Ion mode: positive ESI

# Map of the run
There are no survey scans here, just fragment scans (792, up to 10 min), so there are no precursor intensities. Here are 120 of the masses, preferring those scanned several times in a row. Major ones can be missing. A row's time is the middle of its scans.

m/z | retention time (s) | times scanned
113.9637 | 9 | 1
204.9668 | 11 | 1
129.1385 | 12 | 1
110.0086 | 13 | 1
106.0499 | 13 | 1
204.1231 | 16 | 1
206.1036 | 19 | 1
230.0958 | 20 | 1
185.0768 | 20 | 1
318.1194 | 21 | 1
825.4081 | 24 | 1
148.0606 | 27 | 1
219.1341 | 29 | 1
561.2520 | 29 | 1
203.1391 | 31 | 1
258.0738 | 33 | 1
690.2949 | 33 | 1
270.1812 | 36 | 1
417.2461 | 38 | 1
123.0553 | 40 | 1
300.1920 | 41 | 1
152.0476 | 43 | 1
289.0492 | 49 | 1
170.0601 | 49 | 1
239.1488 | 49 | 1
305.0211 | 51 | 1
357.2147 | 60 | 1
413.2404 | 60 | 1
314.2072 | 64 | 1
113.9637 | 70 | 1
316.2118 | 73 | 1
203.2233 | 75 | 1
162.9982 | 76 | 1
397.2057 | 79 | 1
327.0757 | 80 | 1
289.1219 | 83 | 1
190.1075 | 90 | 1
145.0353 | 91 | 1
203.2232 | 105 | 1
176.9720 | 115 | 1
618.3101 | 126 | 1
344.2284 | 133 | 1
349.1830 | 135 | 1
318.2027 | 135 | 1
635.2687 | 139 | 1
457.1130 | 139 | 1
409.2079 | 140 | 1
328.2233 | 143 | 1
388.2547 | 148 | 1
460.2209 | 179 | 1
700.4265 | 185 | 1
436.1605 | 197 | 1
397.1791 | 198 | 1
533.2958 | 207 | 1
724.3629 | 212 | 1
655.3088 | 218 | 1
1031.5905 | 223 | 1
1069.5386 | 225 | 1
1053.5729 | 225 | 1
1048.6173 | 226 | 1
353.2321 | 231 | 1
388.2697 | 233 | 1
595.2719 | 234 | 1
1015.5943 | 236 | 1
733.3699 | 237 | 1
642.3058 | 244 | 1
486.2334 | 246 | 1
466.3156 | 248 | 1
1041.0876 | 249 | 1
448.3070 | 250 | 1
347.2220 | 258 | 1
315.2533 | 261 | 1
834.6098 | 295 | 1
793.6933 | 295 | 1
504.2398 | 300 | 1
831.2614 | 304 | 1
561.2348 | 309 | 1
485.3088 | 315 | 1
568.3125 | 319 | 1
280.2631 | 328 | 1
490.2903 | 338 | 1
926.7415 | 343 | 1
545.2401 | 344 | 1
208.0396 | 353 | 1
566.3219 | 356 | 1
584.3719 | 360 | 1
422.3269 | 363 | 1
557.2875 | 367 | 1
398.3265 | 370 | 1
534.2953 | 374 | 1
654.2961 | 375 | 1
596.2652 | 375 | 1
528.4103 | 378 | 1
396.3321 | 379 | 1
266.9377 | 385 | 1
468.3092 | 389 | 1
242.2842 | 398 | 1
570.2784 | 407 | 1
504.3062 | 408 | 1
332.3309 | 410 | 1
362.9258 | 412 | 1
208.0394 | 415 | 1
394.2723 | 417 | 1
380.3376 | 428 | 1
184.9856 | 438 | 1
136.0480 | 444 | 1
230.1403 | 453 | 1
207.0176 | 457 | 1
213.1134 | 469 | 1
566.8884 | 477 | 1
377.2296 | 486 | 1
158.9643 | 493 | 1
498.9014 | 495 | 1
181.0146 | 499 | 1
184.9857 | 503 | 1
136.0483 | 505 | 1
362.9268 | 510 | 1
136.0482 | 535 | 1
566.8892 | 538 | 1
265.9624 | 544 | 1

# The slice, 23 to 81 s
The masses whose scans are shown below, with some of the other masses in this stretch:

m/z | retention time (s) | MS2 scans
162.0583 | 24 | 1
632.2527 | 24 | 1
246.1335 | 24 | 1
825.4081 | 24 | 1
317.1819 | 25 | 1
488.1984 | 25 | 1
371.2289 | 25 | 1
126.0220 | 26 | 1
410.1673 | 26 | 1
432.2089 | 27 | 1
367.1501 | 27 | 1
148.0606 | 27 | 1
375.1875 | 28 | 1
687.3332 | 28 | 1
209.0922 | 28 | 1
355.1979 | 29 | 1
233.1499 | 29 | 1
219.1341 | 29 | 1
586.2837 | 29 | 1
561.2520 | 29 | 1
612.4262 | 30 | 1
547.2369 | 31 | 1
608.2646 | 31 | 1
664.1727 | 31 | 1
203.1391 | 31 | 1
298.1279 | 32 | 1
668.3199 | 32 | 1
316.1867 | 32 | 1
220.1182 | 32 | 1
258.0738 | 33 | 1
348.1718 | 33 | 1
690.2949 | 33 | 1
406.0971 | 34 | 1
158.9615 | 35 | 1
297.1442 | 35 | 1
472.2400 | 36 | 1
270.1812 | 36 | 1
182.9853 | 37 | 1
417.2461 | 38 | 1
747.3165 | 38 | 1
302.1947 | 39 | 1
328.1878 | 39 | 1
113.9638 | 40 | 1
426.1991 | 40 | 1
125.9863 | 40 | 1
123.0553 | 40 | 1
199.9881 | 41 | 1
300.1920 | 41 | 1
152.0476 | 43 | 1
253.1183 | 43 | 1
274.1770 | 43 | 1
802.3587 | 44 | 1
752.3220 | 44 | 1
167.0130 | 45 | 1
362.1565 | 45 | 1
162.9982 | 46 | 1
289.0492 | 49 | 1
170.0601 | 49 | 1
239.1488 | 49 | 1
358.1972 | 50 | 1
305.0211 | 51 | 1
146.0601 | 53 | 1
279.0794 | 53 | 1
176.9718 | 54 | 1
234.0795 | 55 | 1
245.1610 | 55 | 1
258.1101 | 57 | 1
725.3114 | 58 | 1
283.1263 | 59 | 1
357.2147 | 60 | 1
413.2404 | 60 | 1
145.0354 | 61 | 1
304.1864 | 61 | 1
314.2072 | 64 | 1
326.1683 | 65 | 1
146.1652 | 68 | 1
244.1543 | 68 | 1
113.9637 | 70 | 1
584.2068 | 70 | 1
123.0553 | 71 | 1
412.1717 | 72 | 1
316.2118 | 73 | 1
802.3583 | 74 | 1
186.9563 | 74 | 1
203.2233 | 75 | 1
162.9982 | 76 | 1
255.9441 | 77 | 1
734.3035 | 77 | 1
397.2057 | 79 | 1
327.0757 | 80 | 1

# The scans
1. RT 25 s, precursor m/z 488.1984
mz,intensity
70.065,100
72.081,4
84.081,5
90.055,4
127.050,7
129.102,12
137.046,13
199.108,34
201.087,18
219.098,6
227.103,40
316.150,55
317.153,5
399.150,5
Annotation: Ion C19H30N5O10+, likely [M+H]+ of C19H29N5O10; structure open. Confidence 0.92.
Structure candidates for C19H29N5O10 [M+H]+, most likely first: CC(NC(=O)C(CCC(=O)O)NC(=O)C1CCCN1C(=O)C(CC(=O)O)NC(=O)CN)C(=O)O (in silico): 0.17; none of these: 0.83
Assigned peaks: m/z 70.065 C4H8N+; m/z 84.081 C5H10N+; m/z 127.050 C5H7N2O2+; m/z 129.102 C6H13N2O+; m/z 137.046 C5H5N4O+; m/z 199.108 C9H15N2O3+; m/z 201.087 C8H13N2O4+; m/z 219.098 C8H15N2O5+; m/z 227.103 C10H15N2O4+; m/z 316.150 C13H22N3O6+; m/z 399.150 C16H23N4O8+ loss of C3H7NO2

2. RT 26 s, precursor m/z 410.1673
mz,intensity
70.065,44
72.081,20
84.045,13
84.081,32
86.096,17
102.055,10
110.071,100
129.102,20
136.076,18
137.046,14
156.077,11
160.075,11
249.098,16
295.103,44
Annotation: Ion C17H24N5O7+, likely [M+H]+ of C17H23N5O7; structure open. Confidence 0.98. Class: Polypeptides.
Structure candidates for C17H23N5O7 [M+H]+, most likely first: CC(=O)NC(CC(=O)O)C(=O)NC(Cc1cnc[nH]1)C(=O)N1CCCC1C(=O)O (in silico): 0.20; none of these: 0.80
Assigned peaks: m/z 70.065 C4H8N+; m/z 72.081 C4H10N+; m/z 84.045 C4H6NO+; m/z 84.081 C5H10N+; m/z 86.096 C5H12N+; m/z 102.055 C4H8NO2+; m/z 110.071 C5H8N3+; m/z 129.102 C6H13N2O+; m/z 136.076 C8H10NO+; m/z 137.046 C5H5N4O+; m/z 156.077 C6H10N3O2+; m/z 160.075 C10H10NO+; m/z 249.098 C11H13N4O3+; m/z 295.103 C12H15N4O5+

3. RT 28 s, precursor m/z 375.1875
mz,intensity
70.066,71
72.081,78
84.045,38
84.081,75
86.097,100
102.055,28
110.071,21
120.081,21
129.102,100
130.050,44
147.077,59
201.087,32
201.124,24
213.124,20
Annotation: Ion C15H27N4O7+, likely [M+H]+ of C15H26N4O7; structure open. Confidence 0.82.
Assigned peaks: m/z 70.066 C4H8N+; m/z 72.081 C4H10N+; m/z 84.045 C4H6NO+; m/z 84.081 C5H10N+; m/z 86.097 C5H12N+; m/z 102.055 C4H8NO2+; m/z 110.071 C5H8N3+; m/z 120.081 C8H10N+; m/z 129.102 C6H13N2O+; m/z 130.050 C5H8NO3+; m/z 147.077 C5H11N2O3+; m/z 201.087 C8H13N2O4+; m/z 201.124 C9H17N2O3+; m/z 213.124 C10H17N2O3+

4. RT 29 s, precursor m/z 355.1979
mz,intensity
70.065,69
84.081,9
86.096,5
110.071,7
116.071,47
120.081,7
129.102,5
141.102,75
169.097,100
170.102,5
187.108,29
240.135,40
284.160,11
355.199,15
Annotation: [M+H]+ of C16H26N4O5; probably CC(N)C(=O)N1CCCC1C(=O)NC(C)C(=O)N1CCCC1C(=O)O or a near isomer. Confidence 0.77. Class: Polypeptides.
Assigned peaks: m/z 70.065 C4H8N+; m/z 84.081 C5H10N+; m/z 86.096 C5H12N+; m/z 110.071 C5H8N3+; m/z 116.071 C5H10NO2+; m/z 120.081 C8H10N+; m/z 129.102 C6H13N2O+; m/z 141.102 C7H13N2O+; m/z 169.097 C8H13N2O2+; m/z 187.108 C8H15N2O3+; m/z 240.135 C11H18N3O3+; m/z 284.160 C13H22N3O4+ loss of C3H5NO; m/z 355.199 C16H27N4O5+ precursor

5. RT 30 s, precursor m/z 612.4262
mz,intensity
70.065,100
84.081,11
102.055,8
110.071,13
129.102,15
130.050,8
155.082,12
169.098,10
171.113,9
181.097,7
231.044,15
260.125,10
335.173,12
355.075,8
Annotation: Low-mass fragments fit 171.113 C8H15N2O2+, 169.098 C8H13N2O2+, 155.082 C7H11N2O2+, 130.050 C5H8NO3+, 129.102 C6H13N2O+, 110.071 C5H8N3+, 102.055 C4H8NO2+, 84.081 C5H10N+, 70.065 C4H8N+.

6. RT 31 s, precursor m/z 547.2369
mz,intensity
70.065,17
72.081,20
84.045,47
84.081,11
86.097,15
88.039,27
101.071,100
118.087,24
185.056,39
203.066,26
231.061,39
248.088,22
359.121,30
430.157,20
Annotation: Ion C21H35N6O11+, likely [M+H]+ of C21H34N6O11; structure open. Confidence 0.99.
Structure candidates for C21H34N6O11 [M+H]+, most likely first: CC(NC(=O)C(CCC(N)=O)NC(=O)C(CC(=O)O)NC(=O)C(N)CC(=O)O)C(=O)NC(C(=O)O)C(C)C (in silico): 0.17; none of these: 0.83
Assigned peaks: m/z 70.065 C4H8N+; m/z 72.081 C4H10N+; m/z 84.045 C4H6NO+; m/z 84.081 C5H10N+; m/z 86.097 C5H12N+; m/z 88.039 C3H6NO2+; m/z 101.071 C4H9N2O+; m/z 118.087 C5H12NO2+; m/z 185.056 C7H9N2O4+; m/z 203.066 C7H11N2O5+; m/z 231.061 C8H11N2O6+; m/z 248.088 C8H14N3O6+; m/z 359.121 C13H19N4O8+; m/z 430.157 C16H24N5O9+

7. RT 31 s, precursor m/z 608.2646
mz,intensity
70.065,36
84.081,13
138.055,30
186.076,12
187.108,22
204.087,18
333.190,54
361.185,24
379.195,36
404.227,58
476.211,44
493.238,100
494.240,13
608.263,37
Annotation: Ion C24H39N7NaO10+, likely [M+Na]+ of C24H39N7O10; structure open. Confidence 0.72.
Assigned peaks: m/z 70.065 C4H8N+; m/z 84.081 C5H10N+; m/z 138.055 C7H8NO2+; m/z 186.076 C8H12NO4+; m/z 187.108 C8H15N2O3+; m/z 493.238 C20H34N6NaO7+; m/z 608.263 C24H39N7NaO10+ precursor

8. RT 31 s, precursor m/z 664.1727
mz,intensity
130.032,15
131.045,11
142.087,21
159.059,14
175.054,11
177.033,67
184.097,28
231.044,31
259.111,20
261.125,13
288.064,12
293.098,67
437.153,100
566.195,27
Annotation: Losses from the precursor: H3PO4 to 566.195. Low-mass fragments fit 142.087 C7H12NO2+.

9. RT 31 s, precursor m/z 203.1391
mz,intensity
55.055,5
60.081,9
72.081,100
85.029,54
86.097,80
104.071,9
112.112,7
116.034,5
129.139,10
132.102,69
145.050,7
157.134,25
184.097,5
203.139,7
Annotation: Tentatively Ala-Leu, CC(C)CC(NC(=O)C(C)N)C(=O)O or a related isomer (C9H18N2O3, [M+H]+). Confidence 0.61. Class: Carboxylic acids and derivatives.
Assigned peaks: m/z 55.055 C4H7+; m/z 60.081 C3H10N+; m/z 72.081 C4H10N+; m/z 85.029 C4H5O2+; m/z 86.097 C5H12N+; m/z 104.071 C4H10NO2+ loss of C5H9NO; m/z 112.112 C7H14N+ loss of C2H5NO3; m/z 116.034 C4H6NO3+ loss of C5H13N; m/z 129.139 C7H17N2+ loss of C2H2O3; m/z 132.102 C6H14NO2+ loss of C3H5NO; m/z 157.134 C8H17N2O+ loss of CH2O2; m/z 203.139 C9H19N2O3+ precursor

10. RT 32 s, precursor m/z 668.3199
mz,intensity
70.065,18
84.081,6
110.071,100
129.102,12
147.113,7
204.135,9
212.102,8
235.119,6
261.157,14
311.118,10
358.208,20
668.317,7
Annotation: Ion C28H46N9O8S+, likely [M+H]+ of C28H45N9O8S; structure open. Confidence 0.81.
Structure candidates for C28H45N9O8S [M+H]+, most likely first: CSCCC(NC(C)=O)C(=O)NC(Cc1cnc[nH]1)C(=O)N1CCCC1C(=O)NCC(=O)NCC(=O)NC(CCCCN)C(=O)O (in silico): 0.18; none of these: 0.82
Assigned peaks: m/z 70.065 C4H8N+; m/z 84.081 C5H10N+; m/z 110.071 C5H8N3+; m/z 129.102 C6H13N2O+; m/z 147.113 C6H15N2O2+; m/z 204.135 C8H18N3O3+; m/z 212.102 C9H14N3O3+; m/z 235.119 C11H15N4O2+; m/z 358.208 C15H28N5O5+; m/z 668.317 C28H46N9O8S+ precursor

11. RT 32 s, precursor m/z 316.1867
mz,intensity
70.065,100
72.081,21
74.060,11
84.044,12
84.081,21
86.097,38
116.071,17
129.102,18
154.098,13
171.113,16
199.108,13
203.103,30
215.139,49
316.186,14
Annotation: Tentatively Ile-Pro-Ser, CCC(C)C(N)C(=O)N1CCCC1C(=O)NC(CO)C(=O)O or a related isomer (C14H25N3O5, [M+H]+). Confidence 0.51. Class: Polypeptides.
Assigned peaks: m/z 70.065 C4H8N+; m/z 72.081 C4H10N+; m/z 74.060 C3H8NO+; m/z 84.044 C4H6NO+; m/z 84.081 C5H10N+; m/z 86.097 C5H12N+; m/z 116.071 C5H10NO2+; m/z 129.102 C6H13N2O+; m/z 154.098 C7H12N3O+; m/z 171.113 C8H15N2O2+; m/z 199.108 C9H15N2O3+; m/z 203.103 C8H15N2O4+; m/z 215.139 C10H19N2O3+; m/z 316.186 C14H26N3O5+ precursor

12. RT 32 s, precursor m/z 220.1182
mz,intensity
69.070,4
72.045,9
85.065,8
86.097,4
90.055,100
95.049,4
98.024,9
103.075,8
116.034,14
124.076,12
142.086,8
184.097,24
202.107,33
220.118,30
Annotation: Level 2: pantothenic acid | C9H17NO5 | [M+H]+ | O=C(O)CCNC(=O)C(O)C(C)(C)CO.
Assigned peaks: m/z 69.070 C5H9+; m/z 72.045 C3H6NO+; m/z 85.065 C5H9O+; m/z 86.097 C5H12N+; m/z 90.055 C3H8NO2+; m/z 95.049 C6H7O+; m/z 98.024 C4H4NO2+; m/z 103.075 C5H11O2+ (piece *C(O)C(C)(C)CO); m/z 116.034 C4H6NO3+ (piece *C(=O)NCCC(=O)O); m/z 124.076 C7H10NO+; m/z 142.086 C7H12NO2+ loss of C2H6O3; m/z 184.097 C9H14NO3+ loss of 2 H2O; m/z 202.107 C9H16NO4+ loss of H2O; m/z 220.118 C9H18NO5+ precursor

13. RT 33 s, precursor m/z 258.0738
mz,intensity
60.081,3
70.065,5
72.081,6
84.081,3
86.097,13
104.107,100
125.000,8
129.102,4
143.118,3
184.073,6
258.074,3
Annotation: Elutes with scan 12, and together they fit one molecule, C9H17NO5, as [M+H]+ there and [M+K]+ here. From this scan alone: Tentative composition C12H13NNaO4+. This ion alone may not settle the call. Much of the strong signal is not assigned to this ion.

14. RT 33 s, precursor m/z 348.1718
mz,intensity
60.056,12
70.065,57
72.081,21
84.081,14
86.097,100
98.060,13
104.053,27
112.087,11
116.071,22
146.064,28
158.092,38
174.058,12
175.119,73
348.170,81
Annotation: Tentative composition C13H26N5O4S+. Confidence 0.68.
Assigned peaks: m/z 70.065 C4H8N+; m/z 72.081 C4H10N+; m/z 84.081 C5H10N+; m/z 86.097 C5H12N+; m/z 98.060 C5H8NO+; m/z 104.053 C4H10NS+; m/z 112.087 C5H10N3+; m/z 116.071 C5H10NO2+; m/z 146.064 C6H12NOS+; m/z 158.092 C6H12N3O2+; m/z 174.058 C7H12NO2S+; m/z 175.119 C6H15N4O2+; m/z 348.170 C13H26N5O4S+ precursor

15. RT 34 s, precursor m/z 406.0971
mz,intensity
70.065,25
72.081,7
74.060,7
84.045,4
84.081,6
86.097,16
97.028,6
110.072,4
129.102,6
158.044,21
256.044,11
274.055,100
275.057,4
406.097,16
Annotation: [M+Na]+ of C14H17N5O8, probably S-N6-succinyladenosine, O=C(O)CC(Nc1ncnc2c1ncn2C1OC(CO)C(O)C1O)C(=O)O. Confidence 0.80. Class: Purine nucleosides.
Structure candidates for C14H17N5O8 [M+Na]+, most likely first: S-N6-succinyladenosine, O=C(O)CC(Nc1ncnc2c1ncn2C1OC(CO)C(O)C1O)C(=O)O: 0.80; none of these: 0.20
Assigned peaks: m/z 70.065 C4H8N+; m/z 72.081 C4H10N+; m/z 74.060 C3H8NO+; m/z 84.045 C4H6NO+; m/z 84.081 C5H10N+; m/z 86.097 C5H12N+; m/z 97.028 C5H5O2+; m/z 110.072 C5H8N3+; m/z 129.102 C6H13N2O+; m/z 158.044 C5H5N5Na+; m/z 274.055 C9H9N5NaO4+; m/z 406.097 C14H17N5NaO8+ precursor

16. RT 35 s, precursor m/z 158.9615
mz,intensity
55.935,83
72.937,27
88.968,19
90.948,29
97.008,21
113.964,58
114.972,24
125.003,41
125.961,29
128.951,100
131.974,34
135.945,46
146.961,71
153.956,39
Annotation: Likely salt cluster ion. Confidence 0.80.

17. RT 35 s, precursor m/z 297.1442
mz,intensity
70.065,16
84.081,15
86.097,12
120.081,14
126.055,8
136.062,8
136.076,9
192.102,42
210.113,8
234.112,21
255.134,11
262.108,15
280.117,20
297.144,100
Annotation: Ion C14H21N2O5+, likely [M+H]+ of C14H20N2O5; structure open. Confidence 0.89. Class: Carboxylic acids and derivatives. This scan alone may not settle the call.
Structure candidates for C14H20N2O5 [M+H]+, most likely first: CC(=O)NC(CCCCn1cc(O)c(=O)cc1C)C(=O)O (in silico): 0.06; CC(=O)NC(CCCCn1ccc(=O)c(O)c1C)C(=O)O (in silico): 0.04; CC(=O)NC(CCCCNCC(=O)c1ccco1)C(=O)O (in silico): 0.03; none of these: 0.87
Assigned peaks: m/z 70.065 C4H8N+; m/z 84.081 C5H10N+; m/z 86.097 C5H12N+; m/z 120.081 C8H10N+; m/z 126.055 C6H8NO2+; m/z 136.076 C8H10NO+; m/z 192.102 C11H14NO2+; m/z 210.113 C11H16NO3+ loss of C3H5NO2; m/z 234.112 C13H16NO3+ loss of CH5NO2; m/z 255.134 C12H19N2O4+ loss of C2H2O; m/z 262.108 C14H16NO4+ loss of H2O + NH3; m/z 280.117 C14H18NO5+ loss of NH3; m/z 297.144 C14H21N2O5+ precursor

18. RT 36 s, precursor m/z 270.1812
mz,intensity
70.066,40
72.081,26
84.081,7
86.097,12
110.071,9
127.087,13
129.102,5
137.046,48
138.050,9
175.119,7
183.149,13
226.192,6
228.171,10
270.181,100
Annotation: Tentative composition C13H24N3O3+. Confidence 0.54.
Assigned peaks: m/z 70.066 C4H8N+; m/z 72.081 C4H10N+; m/z 84.081 C5H10N+; m/z 86.097 C5H12N+; m/z 110.071 C5H8N3+; m/z 127.087 C6H11N2O+; m/z 129.102 C6H13N2O+; m/z 183.149 C10H19N2O+ loss of C3H5NO2; m/z 226.192 C12H24N3O+ loss of CO2; m/z 228.171 C11H22N3O2+ loss of C2H2O; m/z 270.181 C13H24N3O3+ precursor

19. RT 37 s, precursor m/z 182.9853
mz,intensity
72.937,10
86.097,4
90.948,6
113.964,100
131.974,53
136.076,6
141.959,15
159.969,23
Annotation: Likely inorganic or metal-containing ion. Confidence 0.80.

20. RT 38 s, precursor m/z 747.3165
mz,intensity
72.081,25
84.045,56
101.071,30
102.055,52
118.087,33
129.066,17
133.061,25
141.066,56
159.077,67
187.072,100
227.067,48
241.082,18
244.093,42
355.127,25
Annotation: Low-mass fragments fit 159.077 C6H11N2O3+, 141.066 C6H9N2O2+, 129.066 C5H9N2O2+, 118.087 C5H12NO2+, 102.055 C4H8NO2+, 101.071 C4H9N2O+, 84.045 C4H6NO+, 72.081 C4H10N+.

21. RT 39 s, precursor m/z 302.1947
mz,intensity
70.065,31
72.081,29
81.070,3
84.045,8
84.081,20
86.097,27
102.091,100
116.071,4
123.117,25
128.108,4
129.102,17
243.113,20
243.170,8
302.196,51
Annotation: Tentative composition C15H28NO5+. Confidence 0.65.
Assigned peaks: m/z 70.065 C4H8N+; m/z 72.081 C4H10N+; m/z 84.045 C4H6NO+; m/z 84.081 C5H10N+; m/z 86.097 C5H12N+; m/z 102.091 C5H12NO+; m/z 123.117 C9H15+; m/z 302.196 C15H28NO5+ precursor

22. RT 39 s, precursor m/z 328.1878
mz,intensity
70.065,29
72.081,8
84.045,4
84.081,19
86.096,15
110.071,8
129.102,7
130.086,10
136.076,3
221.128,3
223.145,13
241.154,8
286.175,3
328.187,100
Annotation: Tentative composition C15H26N3O5+. This ion alone may not settle the call. Confidence 0.76.
Assigned peaks: m/z 70.065 C4H8N+; m/z 72.081 C4H10N+; m/z 84.045 C4H6NO+; m/z 84.081 C5H10N+; m/z 86.096 C5H12N+; m/z 110.071 C5H8N3+; m/z 129.102 C6H13N2O+; m/z 130.086 C6H12NO2+; m/z 136.076 C8H10NO+; m/z 221.128 C12H17N2O2+; m/z 223.145 C12H19N2O2+; m/z 241.154 C12H21N2O3+ loss of C3H5NO2; m/z 286.175 C13H24N3O4+ loss of C2H2O; m/z 328.187 C15H26N3O5+ precursor

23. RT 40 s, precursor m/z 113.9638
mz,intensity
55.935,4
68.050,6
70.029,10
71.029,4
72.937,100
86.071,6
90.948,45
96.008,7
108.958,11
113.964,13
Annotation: Reads as iron adduct ion (FeC2H4NO+). Confidence 0.97.

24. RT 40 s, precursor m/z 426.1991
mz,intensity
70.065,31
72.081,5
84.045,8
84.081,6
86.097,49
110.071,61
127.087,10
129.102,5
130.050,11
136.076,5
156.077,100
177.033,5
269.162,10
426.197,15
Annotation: Low-mass fragments fit 156.077 C6H10N3O2+, 130.050 C5H8NO3+, 129.102 C6H13N2O+, 127.087 C6H11N2O+, 110.071 C5H8N3+, 86.097 C5H12N+, 84.081 C5H10N+, 84.045 C4H6NO+, 72.081 C4H10N+, 70.065 C4H8N+. Tentative formulas, best first: C18H28N5O7+ 0.43.

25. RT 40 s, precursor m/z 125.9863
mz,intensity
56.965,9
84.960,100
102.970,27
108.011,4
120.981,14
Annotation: Reads as calcium adduct ion (CaC3H4NO2+). Confidence 0.65.

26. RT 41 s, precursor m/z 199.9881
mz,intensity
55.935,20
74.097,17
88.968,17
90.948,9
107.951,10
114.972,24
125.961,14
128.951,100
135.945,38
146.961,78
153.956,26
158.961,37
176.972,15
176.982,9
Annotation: Likely inorganic or metal-containing ion. Confidence 0.80.

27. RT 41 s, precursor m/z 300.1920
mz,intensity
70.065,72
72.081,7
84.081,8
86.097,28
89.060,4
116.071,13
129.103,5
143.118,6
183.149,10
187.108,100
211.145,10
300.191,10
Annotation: Ion C14H26N3O4+, likely [M+H]+ of C14H25N3O4; structure open. Confidence 1.00. Class: Carboxylic acids and derivatives.
Structure candidates for C14H25N3O4 [M+H]+, most likely first: Ile-Pro-Ala, CCC(C)C(N)C(=O)N1CCCC1C(=O)NC(C)C(=O)O: 0.16; Leu-Pro-Ala, CC(C)CC(N)C(=O)N1CCCC1C(=O)NC(C)C(=O)O: 0.11; none of these: 0.73
Assigned peaks: m/z 70.065 C4H8N+; m/z 72.081 C4H10N+; m/z 84.081 C5H10N+; m/z 86.097 C5H12N+; m/z 116.071 C5H10NO2+; m/z 129.103 C6H13N2O+; m/z 143.118 C7H15N2O+; m/z 183.149 C10H19N2O+; m/z 187.108 C8H15N2O3+; m/z 211.145 C11H19N2O2+ loss of C3H7NO2; m/z 300.191 C14H26N3O4+ precursor

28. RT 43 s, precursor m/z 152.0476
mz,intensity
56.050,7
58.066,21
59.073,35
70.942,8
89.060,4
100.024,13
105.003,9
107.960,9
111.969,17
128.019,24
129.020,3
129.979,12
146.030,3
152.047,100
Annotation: Low-mass fragments fit 89.060 C4H9O2+, 58.066 C3H8N+, 56.050 C3H6N+.

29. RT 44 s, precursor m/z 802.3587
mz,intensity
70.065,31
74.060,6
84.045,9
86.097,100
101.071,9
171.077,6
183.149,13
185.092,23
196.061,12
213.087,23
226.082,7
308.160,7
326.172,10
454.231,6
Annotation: Ion C32H52N9O15+, likely [M+H]+ of C32H51N9O15; structure open. Confidence 0.76.
Structure candidates for C32H51N9O15 [M+H]+, most likely first: CCC(C)C(NC(=O)C1CCCN1C(=O)C(N)CC(=O)O)C(=O)NC(CCC(N)=O)C(=O)NC(CC(N)=O)C(=O)NC(C(=O)NC(CC(=O)O)C(=O)O)C(C)O (in silico): 0.17; none of these: 0.83
Assigned peaks: m/z 70.065 C4H8N+; m/z 74.060 C3H8NO+; m/z 84.045 C4H6NO+; m/z 86.097 C5H12N+; m/z 101.071 C4H9N2O+; m/z 171.077 C7H11N2O3+; m/z 183.149 C10H19N2O+; m/z 185.092 C8H13N2O3+; m/z 196.061 C9H10NO4+; m/z 213.087 C9H13N2O4+; m/z 226.082 C9H12N3O4+; m/z 308.160 C15H22N3O4+

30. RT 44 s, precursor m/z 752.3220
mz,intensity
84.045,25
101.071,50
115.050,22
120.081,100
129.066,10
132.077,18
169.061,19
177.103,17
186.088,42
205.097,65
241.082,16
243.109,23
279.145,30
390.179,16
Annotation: Tentative composition C31H46N9O13+. Confidence 0.59.
Assigned peaks: m/z 84.045 C4H6NO+; m/z 101.071 C4H9N2O+; m/z 115.050 C4H7N2O2+; m/z 120.081 C8H10N+; m/z 129.066 C5H9N2O2+; m/z 132.077 C4H10N3O2+; m/z 169.061 C7H9N2O3+; m/z 177.103 C10H13N2O+; m/z 186.088 C7H12N3O3+; m/z 205.097 C11H13N2O2+; m/z 241.082 C10H13N2O5+; m/z 243.109 C9H15N4O4+

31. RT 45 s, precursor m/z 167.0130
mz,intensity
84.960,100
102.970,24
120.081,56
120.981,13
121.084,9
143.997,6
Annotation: Reads as calcium adduct ion (CaC5H7N2O2+). Confidence 0.86.

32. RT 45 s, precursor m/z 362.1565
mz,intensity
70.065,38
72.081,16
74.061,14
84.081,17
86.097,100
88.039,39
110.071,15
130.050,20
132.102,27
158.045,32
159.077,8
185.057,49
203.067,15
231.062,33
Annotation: Ion C14H24N3O8+, likely [M+H]+ of C14H23N3O8; structure open. Confidence 0.96. Class: Polypeptides.
Structure candidates for C14H23N3O8 [M+H]+, most likely first: Asp-Asp-Ile, CCC(C)C(NC(=O)C(CC(=O)O)NC(=O)C(N)CC(=O)O)C(=O)O: 0.15; Asp-Asp-Leu, CC(C)CC(NC(=O)C(CC(=O)O)NC(=O)C(N)CC(=O)O)C(=O)O: 0.14; none of these: 0.71
Assigned peaks: m/z 70.065 C4H8N+; m/z 72.081 C4H10N+; m/z 74.061 C3H8NO+; m/z 84.081 C5H10N+; m/z 86.097 C5H12N+; m/z 88.039 C3H6NO2+; m/z 110.071 C5H8N3+; m/z 130.050 C5H8NO3+; m/z 132.102 C6H14NO2+; m/z 158.045 C6H8NO4+; m/z 159.077 C6H11N2O3+; m/z 185.057 C7H9N2O4+; m/z 203.067 C7H11N2O5+; m/z 231.062 C8H11N2O6+

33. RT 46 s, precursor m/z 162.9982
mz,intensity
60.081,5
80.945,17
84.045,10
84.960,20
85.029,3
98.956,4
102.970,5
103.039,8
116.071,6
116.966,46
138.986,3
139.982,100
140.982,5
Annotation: Likely inorganic or metal-containing ion. This scan alone may not settle the call. Confidence 0.78.

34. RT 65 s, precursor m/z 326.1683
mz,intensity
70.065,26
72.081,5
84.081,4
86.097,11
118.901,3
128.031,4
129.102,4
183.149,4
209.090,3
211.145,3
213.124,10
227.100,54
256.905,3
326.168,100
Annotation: Ion C13H25N3NaO5+, likely [M+Na]+ of C13H25N3O5; structure open. Confidence 0.91.
Structure candidates for C13H25N3O5 [M+Na]+, most likely first: Ser-Val-Val, CC(C)C(NC(=O)C(NC(=O)C(N)CO)C(C)C)C(=O)O: 0.31; Val-Ser-Val, CC(C)C(N)C(=O)NC(CO)C(=O)NC(C(=O)O)C(C)C: 0.04; none of these: 0.65
Assigned peaks: m/z 70.065 C4H8N+; m/z 72.081 C4H10N+; m/z 84.081 C5H10N+; m/z 86.097 C5H12N+; m/z 128.031 C3H7NNaO3+; m/z 129.102 C6H13N2O+; m/z 183.149 C10H19N2O+; m/z 209.090 C8H14N2NaO3+; m/z 211.145 C11H19N2O2+; m/z 213.124 C10H17N2O3+; m/z 227.100 C8H16N2NaO4+ loss of C5H9NO; m/z 326.168 C13H25N3NaO5+ precursor

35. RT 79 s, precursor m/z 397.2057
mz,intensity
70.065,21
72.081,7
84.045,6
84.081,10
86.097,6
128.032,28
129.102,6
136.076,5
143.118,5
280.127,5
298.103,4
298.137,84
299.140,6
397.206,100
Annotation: Ion C16H30N4NaO6+, likely [M+Na]+ of C16H30N4O6; structure open. Confidence 0.96.
Assigned peaks: m/z 70.065 C4H8N+; m/z 72.081 C4H10N+; m/z 84.045 C4H6NO+; m/z 84.081 C5H10N+; m/z 86.097 C5H12N+; m/z 128.032 C3H7NNaO3+; m/z 129.102 C6H13N2O+; m/z 136.076 C8H10NO+; m/z 143.118 C7H15N2O+; m/z 280.127 C11H19N3NaO4+; m/z 298.137 C11H21N3NaO5+ loss of C5H9NO; m/z 397.206 C16H30N4NaO6+ precursor

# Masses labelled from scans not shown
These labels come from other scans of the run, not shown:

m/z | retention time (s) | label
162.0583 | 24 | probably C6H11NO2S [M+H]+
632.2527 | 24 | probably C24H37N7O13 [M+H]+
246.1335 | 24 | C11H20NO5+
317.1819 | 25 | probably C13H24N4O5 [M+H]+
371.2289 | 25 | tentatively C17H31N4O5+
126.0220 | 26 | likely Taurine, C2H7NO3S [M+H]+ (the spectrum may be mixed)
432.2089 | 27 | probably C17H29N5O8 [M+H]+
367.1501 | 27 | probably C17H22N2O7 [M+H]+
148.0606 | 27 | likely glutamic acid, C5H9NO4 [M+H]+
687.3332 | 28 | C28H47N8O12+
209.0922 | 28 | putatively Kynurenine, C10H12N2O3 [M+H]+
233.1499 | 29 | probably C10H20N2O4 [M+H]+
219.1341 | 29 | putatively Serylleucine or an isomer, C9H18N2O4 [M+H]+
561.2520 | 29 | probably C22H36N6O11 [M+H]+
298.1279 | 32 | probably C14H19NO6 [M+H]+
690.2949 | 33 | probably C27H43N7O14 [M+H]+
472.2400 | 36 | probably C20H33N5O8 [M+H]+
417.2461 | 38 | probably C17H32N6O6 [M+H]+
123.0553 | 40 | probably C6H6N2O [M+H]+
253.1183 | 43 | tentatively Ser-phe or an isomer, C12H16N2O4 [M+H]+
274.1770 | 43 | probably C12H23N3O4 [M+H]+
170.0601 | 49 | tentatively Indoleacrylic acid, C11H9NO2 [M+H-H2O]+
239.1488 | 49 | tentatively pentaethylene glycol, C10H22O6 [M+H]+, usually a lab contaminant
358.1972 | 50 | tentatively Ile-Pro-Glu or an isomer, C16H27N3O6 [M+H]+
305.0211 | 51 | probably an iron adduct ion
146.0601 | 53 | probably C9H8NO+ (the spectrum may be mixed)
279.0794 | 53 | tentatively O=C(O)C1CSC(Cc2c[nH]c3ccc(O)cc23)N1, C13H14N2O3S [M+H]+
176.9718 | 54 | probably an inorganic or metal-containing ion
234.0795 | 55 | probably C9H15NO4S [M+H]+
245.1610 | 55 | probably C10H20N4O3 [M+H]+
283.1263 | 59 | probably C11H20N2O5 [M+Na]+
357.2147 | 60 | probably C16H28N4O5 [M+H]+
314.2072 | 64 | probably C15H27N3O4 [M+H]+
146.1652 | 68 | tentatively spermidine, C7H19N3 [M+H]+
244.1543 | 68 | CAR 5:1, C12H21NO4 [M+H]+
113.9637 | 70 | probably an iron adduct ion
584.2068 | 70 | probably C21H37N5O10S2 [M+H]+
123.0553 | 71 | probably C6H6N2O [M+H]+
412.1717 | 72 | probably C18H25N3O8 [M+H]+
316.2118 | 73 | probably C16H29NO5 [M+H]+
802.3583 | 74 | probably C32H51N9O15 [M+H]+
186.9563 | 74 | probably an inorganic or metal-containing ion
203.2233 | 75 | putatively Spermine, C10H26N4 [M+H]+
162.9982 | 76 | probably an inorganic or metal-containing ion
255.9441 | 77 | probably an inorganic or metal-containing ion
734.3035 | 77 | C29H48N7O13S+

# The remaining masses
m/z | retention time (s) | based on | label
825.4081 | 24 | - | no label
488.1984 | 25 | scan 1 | probably C19H29N5O10 [M+H]+
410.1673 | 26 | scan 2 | probably C17H23N5O7 [M+H]+
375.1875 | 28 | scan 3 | probably C15H26N4O7 [M+H]+
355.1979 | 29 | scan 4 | likely CC(N)C(=O)N1CCCC1C(=O)NC(C)C(=O)N1CCCC1C(=O)O or an isomer, C16H26N4O5 [M+H]+
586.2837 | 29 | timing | probably [M+H]+ of the molecule that gives 608.2646 (C24H39N7O10)
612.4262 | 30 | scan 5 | no label
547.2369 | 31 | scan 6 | probably C21H34N6O11 [M+H]+
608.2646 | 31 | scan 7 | probably C24H39N7O10 [M+Na]+
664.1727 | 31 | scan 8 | no label
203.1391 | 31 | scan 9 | tentatively Ala-Leu or an isomer, C9H18N2O3 [M+H]+
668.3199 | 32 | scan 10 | probably C28H45N9O8S [M+H]+
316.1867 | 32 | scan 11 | tentatively Ile-Pro-Ser or an isomer, C14H25N3O5 [M+H]+
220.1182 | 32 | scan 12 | putatively pantothenic acid, C9H17NO5 [M+H]+
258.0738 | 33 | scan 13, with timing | tentatively C12H13NNaO4+ (the spectrum may be mixed), though it may just be [M+K]+ of the molecule that gives 220.1182 (putatively pantothenic acid)
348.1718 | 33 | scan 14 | tentatively C13H26N5O4S+
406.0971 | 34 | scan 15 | likely S-N6-succinyladenosine, C14H17N5O8 [M+Na]+
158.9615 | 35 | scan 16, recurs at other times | probably a salt cluster ion (perhaps background, or a peak's tail)
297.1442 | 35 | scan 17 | probably C14H20N2O5 [M+H]+
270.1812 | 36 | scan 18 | tentatively C13H24N3O3+
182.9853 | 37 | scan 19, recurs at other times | probably an inorganic or metal-containing ion (perhaps background, or a peak's tail)
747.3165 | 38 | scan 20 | no label
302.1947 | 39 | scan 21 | tentatively C15H28NO5+
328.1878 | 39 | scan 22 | tentatively C15H26N3O5+
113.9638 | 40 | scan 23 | probably an iron adduct ion
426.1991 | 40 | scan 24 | no label
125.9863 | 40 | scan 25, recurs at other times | probably a calcium adduct ion (perhaps background, or a peak's tail)
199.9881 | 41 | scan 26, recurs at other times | probably an inorganic or metal-containing ion (perhaps background, or a peak's tail)
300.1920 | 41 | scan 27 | probably C14H25N3O4 [M+H]+
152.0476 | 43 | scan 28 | no label
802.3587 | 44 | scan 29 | probably C32H51N9O15 [M+H]+
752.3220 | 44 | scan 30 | tentatively C31H46N9O13+
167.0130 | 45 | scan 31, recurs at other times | probably a calcium adduct ion (perhaps background, or a peak's tail)
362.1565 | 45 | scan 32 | probably C14H23N3O8 [M+H]+
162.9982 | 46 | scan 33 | probably an inorganic or metal-containing ion
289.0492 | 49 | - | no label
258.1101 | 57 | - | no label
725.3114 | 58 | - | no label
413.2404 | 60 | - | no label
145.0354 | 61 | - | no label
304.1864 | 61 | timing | probably [M+H]+ of the molecule that gives 326.1683 (C13H25N3O5)
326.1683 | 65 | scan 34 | probably C13H25N3O5 [M+Na]+
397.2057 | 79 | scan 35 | probably C16H30N4O6 [M+Na]+
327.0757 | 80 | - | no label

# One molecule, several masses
- At 31 s, 2 masses probably come from one molecule, C24H39N7O10: 608.2646 [M+Na]+ and 586.2837 [M+H]+.
- At 65 s, 2 masses probably come from one molecule, C13H25N3O5: 326.1683 [M+Na]+ and 304.1864 [M+H]+.